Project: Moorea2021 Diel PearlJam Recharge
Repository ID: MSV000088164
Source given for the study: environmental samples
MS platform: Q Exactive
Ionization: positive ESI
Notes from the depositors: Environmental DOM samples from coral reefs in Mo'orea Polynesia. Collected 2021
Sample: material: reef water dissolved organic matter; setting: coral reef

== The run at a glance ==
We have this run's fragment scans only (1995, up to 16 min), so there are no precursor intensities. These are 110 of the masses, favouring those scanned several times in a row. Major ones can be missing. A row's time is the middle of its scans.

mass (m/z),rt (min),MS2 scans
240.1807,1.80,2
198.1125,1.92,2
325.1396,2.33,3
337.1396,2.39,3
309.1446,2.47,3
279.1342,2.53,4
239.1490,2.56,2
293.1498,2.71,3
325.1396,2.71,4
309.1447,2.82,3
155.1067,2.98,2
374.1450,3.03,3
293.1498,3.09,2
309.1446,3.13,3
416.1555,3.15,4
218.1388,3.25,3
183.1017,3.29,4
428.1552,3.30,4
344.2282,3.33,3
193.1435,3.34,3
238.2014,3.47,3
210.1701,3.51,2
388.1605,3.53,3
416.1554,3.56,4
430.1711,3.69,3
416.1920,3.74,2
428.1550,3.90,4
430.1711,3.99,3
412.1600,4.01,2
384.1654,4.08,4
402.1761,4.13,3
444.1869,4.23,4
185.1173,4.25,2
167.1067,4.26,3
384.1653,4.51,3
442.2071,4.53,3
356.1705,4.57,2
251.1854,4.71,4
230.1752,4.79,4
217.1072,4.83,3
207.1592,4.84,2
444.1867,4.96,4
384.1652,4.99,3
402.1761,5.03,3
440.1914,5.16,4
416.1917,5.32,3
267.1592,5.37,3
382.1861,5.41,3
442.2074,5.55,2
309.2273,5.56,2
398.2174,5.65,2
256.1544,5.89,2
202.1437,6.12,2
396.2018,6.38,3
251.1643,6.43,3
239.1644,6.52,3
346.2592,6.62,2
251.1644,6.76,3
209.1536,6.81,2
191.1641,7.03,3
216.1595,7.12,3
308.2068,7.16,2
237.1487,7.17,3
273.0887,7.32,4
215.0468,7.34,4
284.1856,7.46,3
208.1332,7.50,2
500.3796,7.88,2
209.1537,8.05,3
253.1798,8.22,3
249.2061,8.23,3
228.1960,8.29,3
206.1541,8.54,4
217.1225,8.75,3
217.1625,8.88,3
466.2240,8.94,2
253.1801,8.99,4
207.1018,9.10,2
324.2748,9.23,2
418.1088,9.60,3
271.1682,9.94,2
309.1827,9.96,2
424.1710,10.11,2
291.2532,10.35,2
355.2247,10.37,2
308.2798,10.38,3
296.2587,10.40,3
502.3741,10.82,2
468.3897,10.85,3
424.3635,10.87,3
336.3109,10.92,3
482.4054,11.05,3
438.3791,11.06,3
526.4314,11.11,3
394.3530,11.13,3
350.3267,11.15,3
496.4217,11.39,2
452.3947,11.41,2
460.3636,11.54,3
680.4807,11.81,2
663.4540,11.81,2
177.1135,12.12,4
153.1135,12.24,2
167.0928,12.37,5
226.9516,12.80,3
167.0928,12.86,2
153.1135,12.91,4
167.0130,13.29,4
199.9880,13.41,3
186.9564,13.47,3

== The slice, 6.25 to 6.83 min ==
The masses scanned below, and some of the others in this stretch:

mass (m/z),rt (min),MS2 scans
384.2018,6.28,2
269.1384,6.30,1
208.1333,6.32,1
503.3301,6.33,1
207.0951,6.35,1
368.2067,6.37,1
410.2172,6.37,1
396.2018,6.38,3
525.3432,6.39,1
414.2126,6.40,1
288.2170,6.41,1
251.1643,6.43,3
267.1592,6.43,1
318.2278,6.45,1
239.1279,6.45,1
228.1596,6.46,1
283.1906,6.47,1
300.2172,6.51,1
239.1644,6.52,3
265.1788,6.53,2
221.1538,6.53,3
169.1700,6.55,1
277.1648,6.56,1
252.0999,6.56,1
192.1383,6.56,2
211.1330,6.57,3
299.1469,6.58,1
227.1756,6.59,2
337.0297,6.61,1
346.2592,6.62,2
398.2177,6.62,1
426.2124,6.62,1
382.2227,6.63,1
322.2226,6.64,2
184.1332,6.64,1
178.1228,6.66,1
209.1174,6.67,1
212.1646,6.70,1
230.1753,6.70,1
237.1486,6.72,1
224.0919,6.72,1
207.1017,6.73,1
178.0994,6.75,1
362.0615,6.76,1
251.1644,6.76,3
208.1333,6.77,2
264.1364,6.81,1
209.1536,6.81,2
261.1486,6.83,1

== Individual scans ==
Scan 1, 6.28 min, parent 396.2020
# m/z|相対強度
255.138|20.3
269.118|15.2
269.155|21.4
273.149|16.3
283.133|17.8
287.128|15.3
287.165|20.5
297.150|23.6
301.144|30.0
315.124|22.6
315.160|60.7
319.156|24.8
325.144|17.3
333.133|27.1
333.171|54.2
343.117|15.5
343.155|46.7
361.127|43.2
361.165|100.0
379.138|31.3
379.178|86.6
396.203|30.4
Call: C20H30NO7+; most likely C20H26O7 as [M+NH4]+. No structure assigned. Confidence 0.98.
Peak assignments: 255.138 = C17H19O2+; 269.118 = C17H17O3+; 269.155 = C18H21O2+; 273.149 = C17H21O3+; 283.133 = C18H19O3+; 287.128 = C17H19O4+; 287.165 = C18H23O3+; 297.150 = C19H21O3+; 301.144 = C18H21O4+; 315.124 = C18H19O5+; 315.160 = C19H23O4+; 325.144 = C20H21O4+; 333.133 = C18H21O6+; 333.171 = C19H25O5+; 343.155 = C20H23O5+; 361.165 = C20H25O6+; 396.203 = C20H30NO7+ (precursor)

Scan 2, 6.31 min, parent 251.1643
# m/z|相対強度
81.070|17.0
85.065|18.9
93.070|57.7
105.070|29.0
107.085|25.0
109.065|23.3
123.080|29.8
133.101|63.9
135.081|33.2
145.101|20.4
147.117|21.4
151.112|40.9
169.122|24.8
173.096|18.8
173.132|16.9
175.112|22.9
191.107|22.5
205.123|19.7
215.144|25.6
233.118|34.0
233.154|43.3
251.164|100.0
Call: The ion is C15H23O3+. Confidence 1.00.
Peak assignments: 81.070 = C6H9+; 85.065 = C5H9O+; 93.070 = C7H9+; 105.070 = C8H9+; 107.085 = C8H11+; 109.065 = C7H9O+; 123.080 = C8H11O+; 133.101 = C10H13+; 135.081 = C9H11O+; 145.101 = C11H13+; 147.117 = C11H15+; 151.112 = C10H15O+; 169.122 = C10H17O2+; 173.096 = C12H13O+; 173.132 = C13H17+; 175.112 = C12H15O+; 191.107 = C12H15O2+; 205.123 = C13H17O2+; 215.144 = C15H19O+; 233.154 = C15H21O2+; 251.164 = C15H23O3+ (precursor)

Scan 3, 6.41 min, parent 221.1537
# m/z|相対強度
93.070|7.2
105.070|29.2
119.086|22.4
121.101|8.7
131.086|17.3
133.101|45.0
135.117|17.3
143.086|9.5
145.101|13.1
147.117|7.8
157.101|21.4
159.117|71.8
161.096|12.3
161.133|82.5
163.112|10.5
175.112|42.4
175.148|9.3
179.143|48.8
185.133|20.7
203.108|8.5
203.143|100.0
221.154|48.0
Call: The ion is C14H21O2+. Confidence 0.99.
Peak assignments: 93.070 = C7H9+; 105.070 = C8H9+; 119.086 = C9H11+; 121.101 = C9H13+; 131.086 = C10H11+; 133.101 = C10H13+; 135.117 = C10H15+; 143.086 = C11H11+; 145.101 = C11H13+; 147.117 = C11H15+; 157.101 = C12H13+; 159.117 = C12H15+; 161.096 = C11H13O+; 161.133 = C12H17+; 163.112 = C11H15O+; 175.112 = C12H15O+; 175.148 = C13H19+; 179.143 = C12H19O+; 185.133 = C14H17+; 203.143 = C14H19O+; 221.154 = C14H21O2+ (precursor)

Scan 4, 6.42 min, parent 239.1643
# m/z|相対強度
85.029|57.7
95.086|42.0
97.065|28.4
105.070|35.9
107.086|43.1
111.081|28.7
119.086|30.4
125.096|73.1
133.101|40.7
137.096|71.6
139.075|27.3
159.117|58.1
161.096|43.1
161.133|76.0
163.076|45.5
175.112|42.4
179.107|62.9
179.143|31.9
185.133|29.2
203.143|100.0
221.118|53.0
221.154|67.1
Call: The ion is C14H23O3+. Confidence 1.00.
Peak assignments: 85.029 = C4H5O2+; 95.086 = C7H11+; 97.065 = C6H9O+; 105.070 = C8H9+; 107.086 = C8H11+; 111.081 = C7H11O+; 119.086 = C9H11+; 125.096 = C8H13O+; 133.101 = C10H13+; 137.096 = C9H13O+; 139.075 = C8H11O2+; 159.117 = C12H15+; 161.096 = C11H13O+; 161.133 = C12H17+; 175.112 = C12H15O+; 179.107 = C11H15O2+; 179.143 = C12H19O+; 185.133 = C14H17+; 203.143 = C14H19O+; 221.154 = C14H21O2+

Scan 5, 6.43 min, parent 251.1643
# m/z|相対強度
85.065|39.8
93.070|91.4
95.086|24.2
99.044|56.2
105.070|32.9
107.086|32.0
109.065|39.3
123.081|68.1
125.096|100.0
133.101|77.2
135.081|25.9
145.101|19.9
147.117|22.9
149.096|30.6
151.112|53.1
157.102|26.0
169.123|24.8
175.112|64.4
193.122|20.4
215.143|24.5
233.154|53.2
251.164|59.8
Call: The ion is C15H23O3+. Confidence 1.00.
Peak assignments: 85.065 = C5H9O+; 93.070 = C7H9+; 95.086 = C7H11+; 99.044 = C5H7O2+; 105.070 = C8H9+; 107.086 = C8H11+; 109.065 = C7H9O+; 123.081 = C8H11O+; 125.096 = C8H13O+; 133.101 = C10H13+; 135.081 = C9H11O+; 145.101 = C11H13+; 147.117 = C11H15+; 149.096 = C10H13O+; 151.112 = C10H15O+; 157.102 = C12H13+; 169.123 = C10H17O2+; 175.112 = C12H15O+; 193.122 = C12H17O2+; 215.143 = C15H19O+; 233.154 = C15H21O2+; 251.164 = C15H23O3+ (precursor)

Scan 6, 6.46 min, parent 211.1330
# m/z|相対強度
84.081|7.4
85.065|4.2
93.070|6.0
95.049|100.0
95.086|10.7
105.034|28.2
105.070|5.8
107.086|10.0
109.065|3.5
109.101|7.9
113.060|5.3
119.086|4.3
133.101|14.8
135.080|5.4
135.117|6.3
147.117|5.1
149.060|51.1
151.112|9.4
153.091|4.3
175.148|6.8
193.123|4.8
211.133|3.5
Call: The ion is C12H19O3+. Confidence 1.00.
Peak assignments: 85.065 = C5H9O+; 93.070 = C7H9+; 95.049 = C6H7O+; 95.086 = C7H11+; 105.034 = C7H5O+; 105.070 = C8H9+; 107.086 = C8H11+; 109.101 = C8H13+; 113.060 = C6H9O2+; 119.086 = C9H11+; 133.101 = C10H13+; 135.080 = C9H11O+; 135.117 = C10H15+; 147.117 = C11H15+; 149.060 = C9H9O2+; 151.112 = C10H15O+; 153.091 = C9H13O2+; 193.123 = C12H17O2+; 211.133 = C12H19O3+ (precursor)

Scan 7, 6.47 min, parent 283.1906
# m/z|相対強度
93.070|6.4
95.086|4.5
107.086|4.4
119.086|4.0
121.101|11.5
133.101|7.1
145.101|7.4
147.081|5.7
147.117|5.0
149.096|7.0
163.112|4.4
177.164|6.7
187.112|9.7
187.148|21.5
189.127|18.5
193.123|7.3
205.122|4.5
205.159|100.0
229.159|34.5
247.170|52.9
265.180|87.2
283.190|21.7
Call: C16H27O4+; most likely C16H26O4 as [M+H]+. No structure assigned. Confidence 0.95.
Peak assignments: 93.070 = C7H9+; 95.086 = C7H11+; 107.086 = C8H11+; 121.101 = C9H13+; 133.101 = C10H13+; 145.101 = C11H13+; 147.081 = C10H11O+; 147.117 = C11H15+; 149.096 = C10H13O+; 163.112 = C11H15O+; 177.164 = C13H21+; 187.112 = C13H15O+; 187.148 = C14H19+; 189.127 = C13H17O+; 193.123 = C12H17O2+; 205.122 = C13H17O2+; 205.159 = C14H21O+; 229.159 = C16H21O+; 247.170 = C16H23O2+; 265.180 = C16H25O3+; 283.190 = C16H27O4+ (precursor)

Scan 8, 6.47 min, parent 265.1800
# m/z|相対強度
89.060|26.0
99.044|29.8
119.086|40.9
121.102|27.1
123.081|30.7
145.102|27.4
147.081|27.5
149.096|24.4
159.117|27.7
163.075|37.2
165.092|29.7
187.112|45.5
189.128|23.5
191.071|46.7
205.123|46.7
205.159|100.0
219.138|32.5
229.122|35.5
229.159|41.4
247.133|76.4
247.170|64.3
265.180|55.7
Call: The ion is C16H25O3+. May be an in-source fragment. Confidence 0.99.
Peak assignments: 99.044 = C5H7O2+; 119.086 = C9H11+; 121.102 = C9H13+; 123.081 = C8H11O+; 145.102 = C11H13+; 147.081 = C10H11O+; 149.096 = C10H13O+; 159.117 = C12H15+; 163.075 = C10H11O2+; 165.092 = C10H13O2+; 187.112 = C13H15O+; 189.128 = C13H17O+; 205.123 = C13H17O2+; 205.159 = C14H21O+; 219.138 = C14H19O2+; 229.159 = C16H21O+; 247.170 = C16H23O2+; 265.180 = C16H25O3+ (precursor)

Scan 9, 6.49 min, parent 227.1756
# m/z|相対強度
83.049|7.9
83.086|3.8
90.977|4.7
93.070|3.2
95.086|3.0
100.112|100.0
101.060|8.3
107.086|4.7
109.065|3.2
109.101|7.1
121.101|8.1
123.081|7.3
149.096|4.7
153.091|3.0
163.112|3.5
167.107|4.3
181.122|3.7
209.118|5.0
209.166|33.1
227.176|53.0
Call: The ion is C12H23N2O2+. Confidence 1.00.
Peak assignments: 83.049 = C5H7O+; 100.112 = C6H14N+; 101.060 = C5H9O2+; 107.086 = C8H11+; 109.101 = C8H13+; 121.101 = C9H13+; 123.081 = C8H11O+; 149.096 = C10H13O+; 167.107 = C10H15O2+; 209.166 = C12H21N2O+; 227.176 = C12H23N2O2+ (precursor)

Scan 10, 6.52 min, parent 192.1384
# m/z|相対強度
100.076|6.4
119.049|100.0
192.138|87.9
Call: The ion is C12H18NO+. Confidence 1.00. Likely class: Benzene and substituted derivatives.
Peak assignments: 100.076 = C5H10NO+; 119.049 = C8H7O+; 192.138 = C12H18NO+ (precursor)

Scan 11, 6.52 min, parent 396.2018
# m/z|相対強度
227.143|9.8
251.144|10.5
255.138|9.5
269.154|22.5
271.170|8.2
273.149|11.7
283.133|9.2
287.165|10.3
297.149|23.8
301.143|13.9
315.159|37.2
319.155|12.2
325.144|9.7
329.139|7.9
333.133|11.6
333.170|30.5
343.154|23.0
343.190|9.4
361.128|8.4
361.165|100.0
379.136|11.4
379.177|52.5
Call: C20H30NO7+; most likely C20H26O7 as [M+NH4]+. No structure assigned. Confidence 0.96.
Peak assignments: 227.143 = C16H19O+; 251.144 = C18H19O+; 255.138 = C17H19O2+; 269.154 = C18H21O2+; 271.170 = C18H23O2+; 273.149 = C17H21O3+; 283.133 = C18H19O3+; 287.165 = C18H23O3+; 297.149 = C19H21O3+; 301.143 = C18H21O4+; 315.159 = C19H23O4+; 319.155 = C18H23O5+; 325.144 = C20H21O4+; 329.139 = C19H21O5+; 333.133 = C18H21O6+; 333.170 = C19H25O5+; 343.154 = C20H23O5+; 361.165 = C20H25O6+

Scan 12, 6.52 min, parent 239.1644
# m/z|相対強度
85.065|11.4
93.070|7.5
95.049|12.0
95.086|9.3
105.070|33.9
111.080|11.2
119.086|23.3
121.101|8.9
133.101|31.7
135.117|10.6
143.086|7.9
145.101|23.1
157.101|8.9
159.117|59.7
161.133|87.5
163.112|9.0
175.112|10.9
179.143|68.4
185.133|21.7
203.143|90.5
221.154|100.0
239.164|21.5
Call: C14H23O3+; most likely C14H22O3 as [M+H]+. No structure assigned. Confidence 0.73.
Peak assignments: 85.065 = C5H9O+; 93.070 = C7H9+; 95.049 = C6H7O+; 95.086 = C7H11+; 105.070 = C8H9+; 111.080 = C7H11O+; 119.086 = C9H11+; 121.101 = C9H13+; 133.101 = C10H13+; 135.117 = C10H15+; 143.086 = C11H11+; 145.101 = C11H13+; 157.101 = C12H13+; 159.117 = C12H15+; 161.133 = C12H17+; 163.112 = C11H15O+; 175.112 = C12H15O+; 179.143 = C12H19O+; 185.133 = C14H17+; 203.143 = C14H19O+; 221.154 = C14H21O2+; 239.164 = C14H23O3+ (precursor)

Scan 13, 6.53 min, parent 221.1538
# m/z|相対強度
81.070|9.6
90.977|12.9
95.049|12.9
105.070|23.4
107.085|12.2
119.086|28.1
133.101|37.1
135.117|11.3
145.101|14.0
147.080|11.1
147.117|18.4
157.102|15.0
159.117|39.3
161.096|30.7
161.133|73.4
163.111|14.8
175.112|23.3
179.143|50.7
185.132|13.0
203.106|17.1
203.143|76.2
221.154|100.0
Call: The ion is C14H21O2+. Confidence 0.99.
Peak assignments: 81.070 = C6H9+; 95.049 = C6H7O+; 105.070 = C8H9+; 107.085 = C8H11+; 119.086 = C9H11+; 133.101 = C10H13+; 135.117 = C10H15+; 145.101 = C11H13+; 147.080 = C10H11O+; 147.117 = C11H15+; 157.102 = C12H13+; 159.117 = C12H15+; 161.096 = C11H13O+; 161.133 = C12H17+; 163.111 = C11H15O+; 175.112 = C12H15O+; 179.143 = C12H19O+; 185.132 = C14H17+; 203.143 = C14H19O+; 221.154 = C14H21O2+ (precursor)

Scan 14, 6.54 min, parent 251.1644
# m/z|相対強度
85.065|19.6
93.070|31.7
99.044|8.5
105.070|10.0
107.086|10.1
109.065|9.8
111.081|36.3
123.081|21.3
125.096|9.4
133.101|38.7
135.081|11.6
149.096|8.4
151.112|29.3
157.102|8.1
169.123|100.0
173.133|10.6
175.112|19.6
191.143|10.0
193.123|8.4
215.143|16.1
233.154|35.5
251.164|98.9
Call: The ion is C15H23O3+. May be an in-source fragment. Confidence 1.00.
Peak assignments: 85.065 = C5H9O+; 93.070 = C7H9+; 99.044 = C5H7O2+; 105.070 = C8H9+; 107.086 = C8H11+; 109.065 = C7H9O+; 111.081 = C7H11O+; 123.081 = C8H11O+; 125.096 = C8H13O+; 133.101 = C10H13+; 135.081 = C9H11O+; 149.096 = C10H13O+; 151.112 = C10H15O+; 157.102 = C12H13+; 169.123 = C10H17O2+; 173.133 = C13H17+; 175.112 = C12H15O+; 191.143 = C13H19O+; 193.123 = C12H17O2+; 215.143 = C15H19O+; 233.154 = C15H21O2+; 251.164 = C15H23O3+ (precursor)

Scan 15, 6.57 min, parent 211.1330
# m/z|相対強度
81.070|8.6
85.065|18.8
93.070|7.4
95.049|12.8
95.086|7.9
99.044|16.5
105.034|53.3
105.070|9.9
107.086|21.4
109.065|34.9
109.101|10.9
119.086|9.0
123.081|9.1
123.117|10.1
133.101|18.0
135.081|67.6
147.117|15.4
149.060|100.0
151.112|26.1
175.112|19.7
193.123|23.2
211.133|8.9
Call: The ion is C12H19O3+. Confidence 1.00.
Peak assignments: 81.070 = C6H9+; 85.065 = C5H9O+; 93.070 = C7H9+; 95.049 = C6H7O+; 95.086 = C7H11+; 99.044 = C5H7O2+; 105.034 = C7H5O+; 105.070 = C8H9+; 107.086 = C8H11+; 109.065 = C7H9O+; 109.101 = C8H13+; 119.086 = C9H11+; 123.081 = C8H11O+; 123.117 = C9H15+; 133.101 = C10H13+; 135.081 = C9H11O+; 147.117 = C11H15+; 149.060 = C9H9O2+; 151.112 = C10H15O+; 175.112 = C12H15O+; 193.123 = C12H17O2+; 211.133 = C12H19O3+ (precursor)

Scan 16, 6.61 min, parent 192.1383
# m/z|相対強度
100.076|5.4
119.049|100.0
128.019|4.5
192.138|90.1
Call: The ion is C12H18NO+. Confidence 1.00. Likely class: Benzene and substituted derivatives.
Peak assignments: 100.076 = C5H10NO+; 119.049 = C8H7O+; 192.138 = C12H18NO+ (precursor)

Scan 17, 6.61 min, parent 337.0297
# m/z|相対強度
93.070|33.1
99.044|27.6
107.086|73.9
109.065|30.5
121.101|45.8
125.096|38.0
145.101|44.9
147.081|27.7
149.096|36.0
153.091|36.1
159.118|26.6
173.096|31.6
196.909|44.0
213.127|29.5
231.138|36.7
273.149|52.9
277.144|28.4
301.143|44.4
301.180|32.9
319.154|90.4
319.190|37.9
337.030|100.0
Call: Fragments with one fitting formula: 125.096 C8H13O+, 121.101 C9H13+, 109.065 C7H9O+, 107.086 C8H11+, 99.044 C5H7O2+, 93.070 C7H9+. Formula: undetermined. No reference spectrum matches.

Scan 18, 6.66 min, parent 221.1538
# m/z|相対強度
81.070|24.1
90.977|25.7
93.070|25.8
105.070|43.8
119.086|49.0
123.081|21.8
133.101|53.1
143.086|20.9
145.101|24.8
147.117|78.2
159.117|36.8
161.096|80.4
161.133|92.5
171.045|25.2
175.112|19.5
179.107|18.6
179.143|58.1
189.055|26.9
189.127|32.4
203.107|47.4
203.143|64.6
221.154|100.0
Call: The ion is C14H21O2+. Confidence 0.99.
Peak assignments: 81.070 = C6H9+; 93.070 = C7H9+; 105.070 = C8H9+; 119.086 = C9H11+; 123.081 = C8H11O+; 133.101 = C10H13+; 143.086 = C11H11+; 145.101 = C11H13+; 147.117 = C11H15+; 159.117 = C12H15+; 161.096 = C11H13O+; 161.133 = C12H17+; 175.112 = C12H15O+; 179.107 = C11H15O2+; 179.143 = C12H19O+; 189.127 = C13H17O+; 203.143 = C14H19O+; 221.154 = C14H21O2+ (precursor)

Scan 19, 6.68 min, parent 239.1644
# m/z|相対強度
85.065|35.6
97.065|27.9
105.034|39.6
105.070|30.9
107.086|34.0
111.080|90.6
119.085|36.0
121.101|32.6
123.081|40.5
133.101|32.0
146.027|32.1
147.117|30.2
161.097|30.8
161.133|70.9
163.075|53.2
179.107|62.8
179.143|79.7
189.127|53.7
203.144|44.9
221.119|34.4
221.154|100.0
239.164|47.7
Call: C14H23O3+; most likely C14H22O3 as [M+H]+. No structure assigned. Confidence 0.71.
Peak assignments: 85.065 = C5H9O+; 97.065 = C6H9O+; 105.034 = C7H5O+; 105.070 = C8H9+; 107.086 = C8H11+; 111.080 = C7H11O+; 119.085 = C9H11+; 121.101 = C9H13+; 123.081 = C8H11O+; 133.101 = C10H13+; 147.117 = C11H15+; 161.097 = C11H13O+; 161.133 = C12H17+; 179.107 = C11H15O2+; 179.143 = C12H19O+; 189.127 = C13H17O+; 203.144 = C14H19O+; 221.154 = C14H21O2+; 239.164 = C14H23O3+ (precursor)

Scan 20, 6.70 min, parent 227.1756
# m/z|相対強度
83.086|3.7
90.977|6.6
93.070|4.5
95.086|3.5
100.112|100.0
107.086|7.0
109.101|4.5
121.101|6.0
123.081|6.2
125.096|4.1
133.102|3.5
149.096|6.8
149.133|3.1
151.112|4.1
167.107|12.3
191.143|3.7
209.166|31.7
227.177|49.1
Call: The ion is C12H23N2O2+. Confidence 1.00.
Peak assignments: 93.070 = C7H9+; 100.112 = C6H14N+; 107.086 = C8H11+; 109.101 = C8H13+; 121.101 = C9H13+; 123.081 = C8H11O+; 125.096 = C8H13O+; 149.096 = C10H13O+; 151.112 = C10H15O+; 167.107 = C10H15O2+; 209.166 = C12H21N2O+; 227.177 = C12H23N2O2+ (precursor)

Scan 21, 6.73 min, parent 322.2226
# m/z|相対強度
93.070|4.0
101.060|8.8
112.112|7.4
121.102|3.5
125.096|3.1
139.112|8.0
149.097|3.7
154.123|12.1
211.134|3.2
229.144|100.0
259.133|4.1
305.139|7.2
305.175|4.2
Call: C15H32NO6+; most likely C15H28O6 as [M+NH4]+. No structure assigned. Confidence 0.97.
Peak assignments: 101.060 = C5H9O2+; 139.112 = C9H15O+; 154.123 = C9H16NO+; 229.144 = C12H21O4+
Possible structures for C15H28O6 [M+NH4]+ (probability): COCCOCCOC(=O)CCCCCCCCC(=O)O (in silico) (0.16); something else (0.84)

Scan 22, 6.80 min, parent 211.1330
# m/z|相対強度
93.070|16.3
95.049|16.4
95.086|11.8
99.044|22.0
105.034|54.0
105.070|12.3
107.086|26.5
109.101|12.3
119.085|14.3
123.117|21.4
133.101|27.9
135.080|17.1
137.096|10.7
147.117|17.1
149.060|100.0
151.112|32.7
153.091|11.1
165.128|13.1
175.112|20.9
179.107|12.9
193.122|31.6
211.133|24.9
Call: The ion is C12H19O3+. Confidence 1.00.
Peak assignments: 93.070 = C7H9+; 95.049 = C6H7O+; 95.086 = C7H11+; 99.044 = C5H7O2+; 105.034 = C7H5O+; 105.070 = C8H9+; 107.086 = C8H11+; 109.101 = C8H13+; 119.085 = C9H11+; 123.117 = C9H15+; 133.101 = C10H13+; 135.080 = C9H11O+; 137.096 = C9H13O+; 147.117 = C11H15+; 149.060 = C9H9O2+; 151.112 = C10H15O+; 153.091 = C9H13O2+; 165.128 = C11H17O+; 175.112 = C12H15O+; 179.107 = C11H15O2+; 193.122 = C12H17O2+; 211.133 = C12H19O3+ (precursor)

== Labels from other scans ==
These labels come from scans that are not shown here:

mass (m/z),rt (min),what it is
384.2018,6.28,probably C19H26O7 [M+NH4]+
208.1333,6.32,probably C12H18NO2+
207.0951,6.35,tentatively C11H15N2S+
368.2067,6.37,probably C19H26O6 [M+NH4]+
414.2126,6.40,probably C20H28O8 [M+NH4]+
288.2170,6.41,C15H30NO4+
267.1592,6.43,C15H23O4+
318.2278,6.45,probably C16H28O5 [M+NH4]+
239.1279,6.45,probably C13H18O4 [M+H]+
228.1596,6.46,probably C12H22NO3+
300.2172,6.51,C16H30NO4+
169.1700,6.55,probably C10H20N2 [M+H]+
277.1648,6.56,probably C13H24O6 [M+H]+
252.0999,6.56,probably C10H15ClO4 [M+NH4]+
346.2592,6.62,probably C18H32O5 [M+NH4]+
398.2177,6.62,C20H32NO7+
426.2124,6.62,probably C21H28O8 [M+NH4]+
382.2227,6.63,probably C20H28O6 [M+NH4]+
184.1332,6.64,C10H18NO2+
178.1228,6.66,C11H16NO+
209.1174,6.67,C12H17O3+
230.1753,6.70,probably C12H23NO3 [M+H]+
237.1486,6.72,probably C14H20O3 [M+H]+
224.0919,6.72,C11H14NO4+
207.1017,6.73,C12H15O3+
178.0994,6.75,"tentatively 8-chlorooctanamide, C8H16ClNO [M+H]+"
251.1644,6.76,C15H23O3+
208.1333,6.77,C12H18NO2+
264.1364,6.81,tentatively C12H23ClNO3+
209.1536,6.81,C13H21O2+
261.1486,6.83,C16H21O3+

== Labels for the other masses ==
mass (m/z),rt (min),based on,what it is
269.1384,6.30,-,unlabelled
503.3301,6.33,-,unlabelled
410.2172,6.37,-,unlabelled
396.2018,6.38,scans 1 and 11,probably C20H26O7 [M+NH4]+
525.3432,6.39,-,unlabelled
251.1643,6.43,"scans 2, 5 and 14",C15H23O3+
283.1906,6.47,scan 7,probably C16H26O4 [M+H]+
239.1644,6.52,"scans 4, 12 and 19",probably C14H22O3 [M+H]+
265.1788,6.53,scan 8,C16H25O3+
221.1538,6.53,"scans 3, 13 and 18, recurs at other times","C14H21O2+ (perhaps background, or a peak's tail)"
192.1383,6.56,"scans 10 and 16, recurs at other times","C12H18NO+ (perhaps background, or a peak's tail)"
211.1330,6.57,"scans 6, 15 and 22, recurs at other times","C12H19O3+ (perhaps background, or a peak's tail)"
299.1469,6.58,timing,probably [M+Na]+ of the molecule that gives 277.1648 (C13H24O6)
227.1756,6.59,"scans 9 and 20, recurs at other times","C12H23N2O2+ (perhaps background, or a peak's tail)"
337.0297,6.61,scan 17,unlabelled
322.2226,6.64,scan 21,probably C15H28O6 [M+NH4]+
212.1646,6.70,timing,probably [M+H-H2O]+ of the molecule that gives 230.1753 (C12H23NO3)
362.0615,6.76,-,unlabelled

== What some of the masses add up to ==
- At 6.56 min, 2 masses probably come from one molecule, C13H24O6: 277.1648 [M+H]+ and 299.1469 [M+Na]+.
- At 6.70 min, 2 masses probably come from one molecule, C12H23NO3: 230.1753 [M+H]+ and 212.1646 [M+H-H2O]+.